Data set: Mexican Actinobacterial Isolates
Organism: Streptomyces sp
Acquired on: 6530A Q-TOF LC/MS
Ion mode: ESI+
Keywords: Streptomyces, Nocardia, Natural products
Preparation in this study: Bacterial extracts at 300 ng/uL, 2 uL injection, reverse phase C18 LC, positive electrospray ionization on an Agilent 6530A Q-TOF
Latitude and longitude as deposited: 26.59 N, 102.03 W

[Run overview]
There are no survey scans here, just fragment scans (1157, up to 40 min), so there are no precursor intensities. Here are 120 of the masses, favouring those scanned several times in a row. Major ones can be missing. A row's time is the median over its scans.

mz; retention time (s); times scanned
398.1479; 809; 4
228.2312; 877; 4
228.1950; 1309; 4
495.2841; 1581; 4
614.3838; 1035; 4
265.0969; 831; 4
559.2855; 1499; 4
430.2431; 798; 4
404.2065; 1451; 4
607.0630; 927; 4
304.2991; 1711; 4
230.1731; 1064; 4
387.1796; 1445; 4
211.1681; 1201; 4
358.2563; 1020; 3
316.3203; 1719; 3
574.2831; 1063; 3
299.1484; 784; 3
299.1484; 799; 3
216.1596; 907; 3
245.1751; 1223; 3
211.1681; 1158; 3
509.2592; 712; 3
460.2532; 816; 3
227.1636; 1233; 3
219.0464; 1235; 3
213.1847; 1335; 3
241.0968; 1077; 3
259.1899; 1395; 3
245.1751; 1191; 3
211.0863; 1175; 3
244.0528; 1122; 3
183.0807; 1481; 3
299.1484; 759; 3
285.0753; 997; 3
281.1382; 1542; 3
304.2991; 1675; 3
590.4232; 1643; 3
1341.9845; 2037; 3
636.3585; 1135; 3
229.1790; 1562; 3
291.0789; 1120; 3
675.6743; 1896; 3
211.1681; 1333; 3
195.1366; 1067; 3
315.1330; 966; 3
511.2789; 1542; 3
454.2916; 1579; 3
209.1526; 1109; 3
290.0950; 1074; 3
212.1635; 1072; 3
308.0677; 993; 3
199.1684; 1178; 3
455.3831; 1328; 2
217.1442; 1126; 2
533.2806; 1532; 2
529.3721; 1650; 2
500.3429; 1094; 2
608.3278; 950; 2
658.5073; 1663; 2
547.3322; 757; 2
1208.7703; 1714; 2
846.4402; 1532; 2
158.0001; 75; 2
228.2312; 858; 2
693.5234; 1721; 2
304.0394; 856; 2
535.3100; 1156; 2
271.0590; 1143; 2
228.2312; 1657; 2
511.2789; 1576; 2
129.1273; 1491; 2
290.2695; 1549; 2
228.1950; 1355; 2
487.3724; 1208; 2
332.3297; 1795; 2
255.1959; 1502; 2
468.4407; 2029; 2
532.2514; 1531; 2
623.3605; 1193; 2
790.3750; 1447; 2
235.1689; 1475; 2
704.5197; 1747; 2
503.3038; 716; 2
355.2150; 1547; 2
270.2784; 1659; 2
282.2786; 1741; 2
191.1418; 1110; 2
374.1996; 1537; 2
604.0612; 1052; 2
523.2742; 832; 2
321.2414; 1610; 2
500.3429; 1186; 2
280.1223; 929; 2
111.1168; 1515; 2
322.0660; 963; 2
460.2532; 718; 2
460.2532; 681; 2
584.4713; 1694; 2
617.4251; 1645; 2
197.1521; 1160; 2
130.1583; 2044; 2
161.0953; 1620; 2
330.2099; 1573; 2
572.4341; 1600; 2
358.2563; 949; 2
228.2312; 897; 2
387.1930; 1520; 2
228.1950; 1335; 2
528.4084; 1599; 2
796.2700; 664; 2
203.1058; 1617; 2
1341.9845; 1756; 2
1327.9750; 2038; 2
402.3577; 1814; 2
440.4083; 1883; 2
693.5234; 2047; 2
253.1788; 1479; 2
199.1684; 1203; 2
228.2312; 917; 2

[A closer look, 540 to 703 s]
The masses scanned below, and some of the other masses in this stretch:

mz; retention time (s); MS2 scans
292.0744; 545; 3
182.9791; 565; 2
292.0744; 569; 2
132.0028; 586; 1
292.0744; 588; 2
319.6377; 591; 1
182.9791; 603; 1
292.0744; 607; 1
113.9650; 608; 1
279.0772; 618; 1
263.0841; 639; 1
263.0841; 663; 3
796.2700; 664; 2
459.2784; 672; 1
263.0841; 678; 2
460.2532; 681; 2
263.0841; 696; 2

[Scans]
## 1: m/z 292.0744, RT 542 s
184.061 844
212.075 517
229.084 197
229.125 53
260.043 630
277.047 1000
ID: The ion is C13H14N3O3S+.

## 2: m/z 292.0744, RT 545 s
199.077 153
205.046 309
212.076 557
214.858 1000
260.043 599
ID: The ion is C13H14N3O3S+. This scan alone may not settle the call. Some main peaks are unassigned, so the spectrum may be mixed.

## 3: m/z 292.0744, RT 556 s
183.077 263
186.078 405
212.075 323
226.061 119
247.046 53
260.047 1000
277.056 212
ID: Tentatively Pyrisulfoxin A, COc1cc(-c2ccccn2)nc(C=NO)c1[S+](C)[O-] (C13H13N3O3S, [M+H]+). This scan alone may not settle the call. (p = 0.54).
Ranked candidates for C13H13N3O3S [M+H]+: Pyrisulfoxin A, COc1cc(-c2ccccn2)nc(C=NO)c1[S+](C)[O-], p=0.54; COSc1c(OC)cc(-c2ccccn2)nc1C=NO, p=0.04; none of these, p=0.42

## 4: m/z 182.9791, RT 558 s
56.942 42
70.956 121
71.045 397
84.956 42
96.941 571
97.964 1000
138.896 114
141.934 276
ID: Likely inorganic or metal-containing ion. This scan alone may not settle the call. (p = 0.77)

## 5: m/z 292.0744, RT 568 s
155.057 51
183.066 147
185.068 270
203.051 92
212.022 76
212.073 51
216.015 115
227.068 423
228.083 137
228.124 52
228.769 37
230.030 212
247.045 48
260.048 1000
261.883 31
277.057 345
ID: Tentatively Pyrisulfoxin A, COc1cc(-c2ccccn2)nc(C=NO)c1[S+](C)[O-] (C13H13N3O3S, [M+H]+). This scan alone may not settle the call. (p = 0.59).
Ranked candidates for C13H13N3O3S [M+H]+: Pyrisulfoxin A, COc1cc(-c2ccccn2)nc(C=NO)c1[S+](C)[O-], p=0.59; COSc1c(OC)cc(-c2ccccn2)nc1C=NO, p=0.04; none of these, p=0.37

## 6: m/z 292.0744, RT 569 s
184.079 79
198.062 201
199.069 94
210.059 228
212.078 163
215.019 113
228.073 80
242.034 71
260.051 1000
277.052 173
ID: Tentatively Pyrisulfoxin A, COc1cc(-c2ccccn2)nc(C=NO)c1[S+](C)[O-] or a related isomer (C13H13N3O3S, [M+H]+). (p = 0.52).
Ranked candidates for C13H13N3O3S [M+H]+: Pyrisulfoxin A, COc1cc(-c2ccccn2)nc(C=NO)c1[S+](C)[O-], p=0.36; COSc1c(OC)cc(-c2ccccn2)nc1C=NO, p=0.05; none of these, p=0.59

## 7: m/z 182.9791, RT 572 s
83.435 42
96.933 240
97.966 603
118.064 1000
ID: Likely inorganic or metal-containing ion. This scan alone may not settle the call. (p = 0.78)

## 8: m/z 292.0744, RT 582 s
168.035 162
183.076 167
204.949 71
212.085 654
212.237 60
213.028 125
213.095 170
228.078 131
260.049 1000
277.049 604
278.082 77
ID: Tentatively Pyrisulfoxin A, COc1cc(-c2ccccn2)nc(C=NO)c1[S+](C)[O-] (C13H13N3O3S, [M+H]+). This scan alone may not settle the call. (p = 0.53).
Ranked candidates for C13H13N3O3S [M+H]+: Pyrisulfoxin A, COc1cc(-c2ccccn2)nc(C=NO)c1[S+](C)[O-], p=0.53; COSc1c(OC)cc(-c2ccccn2)nc1C=NO, p=0.04; none of these, p=0.43

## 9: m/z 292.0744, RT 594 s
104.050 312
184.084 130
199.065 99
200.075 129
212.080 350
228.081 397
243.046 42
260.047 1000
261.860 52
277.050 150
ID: Tentatively Pyrisulfoxin A, COc1cc(-c2ccccn2)nc(C=NO)c1[S+](C)[O-] or a related isomer (C13H13N3O3S, [M+H]+). (p = 0.52).
Ranked candidates for C13H13N3O3S [M+H]+: Pyrisulfoxin A, COc1cc(-c2ccccn2)nc(C=NO)c1[S+](C)[O-], p=0.35; COSc1c(OC)cc(-c2ccccn2)nc1C=NO, p=0.05; none of these, p=0.60

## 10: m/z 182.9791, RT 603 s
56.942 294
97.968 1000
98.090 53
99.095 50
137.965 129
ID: Likely inorganic or metal-containing ion. This scan alone may not settle the call. (p = 0.74)

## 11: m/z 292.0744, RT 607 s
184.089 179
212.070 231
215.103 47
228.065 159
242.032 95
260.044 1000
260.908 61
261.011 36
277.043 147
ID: The ion is C13H14N3O3S+. This scan alone may not settle the call. Some main peaks are unassigned, so the spectrum may be mixed.

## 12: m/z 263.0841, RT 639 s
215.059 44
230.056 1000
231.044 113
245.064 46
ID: Tentative composition C13H15N2O2S+. This scan alone may not settle the call. Some main peaks are unassigned, so the spectrum may be mixed.

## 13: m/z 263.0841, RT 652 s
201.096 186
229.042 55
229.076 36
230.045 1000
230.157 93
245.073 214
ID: Ranked ion formulas (unconfirmed): C16H11N2O2+ 0.23. Neutral losses: H2O to 245.073.

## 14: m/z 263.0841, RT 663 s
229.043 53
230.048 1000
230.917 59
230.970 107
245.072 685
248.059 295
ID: The ion is C13H15N2O2S+. This scan alone may not settle the call.

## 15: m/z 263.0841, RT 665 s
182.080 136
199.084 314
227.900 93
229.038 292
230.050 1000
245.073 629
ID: Ion C13H15N2O2S+, likely [M+H]+ of C13H14N2O2S; structure open. (p = 0.88).
Ranked candidates for C13H14N2O2S [M+H]+: COc1cc(-c2ccccn2)nc(CO)c1SC, p=0.46; none of these, p=0.54

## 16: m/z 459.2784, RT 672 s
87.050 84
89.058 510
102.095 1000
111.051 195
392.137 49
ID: The ion is C20H43O11+. This scan alone may not settle the call. Some main peaks are unassigned, so the spectrum may be mixed.

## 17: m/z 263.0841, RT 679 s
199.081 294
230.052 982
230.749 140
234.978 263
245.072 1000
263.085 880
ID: Tentatively COc1cc(-c2ccccn2)nc(CO)c1SC (C13H14N2O2S, [M+H]+). (p = 0.52).
Ranked candidates for C13H14N2O2S [M+H]+: COc1cc(-c2ccccn2)nc(CO)c1SC, p=0.52; none of these, p=0.48

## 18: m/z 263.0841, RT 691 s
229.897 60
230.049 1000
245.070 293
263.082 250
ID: Ion C13H15N2O2S+, likely [M+H]+ of C13H14N2O2S; structure open. This scan alone may not settle the call. (p = 0.82).
Ranked candidates for C13H14N2O2S [M+H]+: COc1cc(-c2ccccn2)nc(CO)c1SC, p=0.38; none of these, p=0.62

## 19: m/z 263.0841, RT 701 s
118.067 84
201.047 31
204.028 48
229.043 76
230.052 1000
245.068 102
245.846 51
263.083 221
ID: Ion C13H15N2O2S+, likely [M+H]+ of C13H14N2O2S; structure open. (p = 0.89).
Ranked candidates for C13H14N2O2S [M+H]+: COc1cc(-c2ccccn2)nc(CO)c1SC, p=0.46; none of these, p=0.54

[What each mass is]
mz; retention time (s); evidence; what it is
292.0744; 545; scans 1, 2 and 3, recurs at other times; tentatively Pyrisulfoxin A, C13H13N3O3S [M+H]+ (perhaps background, or a peak's tail)
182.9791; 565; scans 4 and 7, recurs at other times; probably an inorganic or metal-containing ion (perhaps background, or a peak's tail)
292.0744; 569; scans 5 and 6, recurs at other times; tentatively Pyrisulfoxin A, C13H13N3O3S [M+H]+ (perhaps background, or a peak's tail)
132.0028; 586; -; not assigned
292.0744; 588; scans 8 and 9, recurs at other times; tentatively Pyrisulfoxin A, C13H13N3O3S [M+H]+ (perhaps background, or a peak's tail)
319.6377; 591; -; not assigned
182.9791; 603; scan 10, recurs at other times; probably an inorganic or metal-containing ion (perhaps background, or a peak's tail)
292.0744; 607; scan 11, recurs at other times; probably C13H14N3O3S+ (the spectrum may be mixed) (perhaps background, or a peak's tail)
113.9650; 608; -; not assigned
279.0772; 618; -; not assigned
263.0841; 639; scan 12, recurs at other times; tentatively C13H15N2O2S+ (the spectrum may be mixed) (perhaps background, or a peak's tail)
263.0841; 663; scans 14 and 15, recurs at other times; probably C13H14N2O2S [M+H]+ (perhaps background, or a peak's tail)
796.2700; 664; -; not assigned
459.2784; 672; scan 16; probably C20H43O11+ (the spectrum may be mixed)
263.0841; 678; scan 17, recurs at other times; tentatively COc1cc(-c2ccccn2)nc(CO)c1SC, C13H14N2O2S [M+H]+ (perhaps background, or a peak's tail)
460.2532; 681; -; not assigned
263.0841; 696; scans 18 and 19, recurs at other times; probably C13H14N2O2S [M+H]+ (perhaps background, or a peak's tail)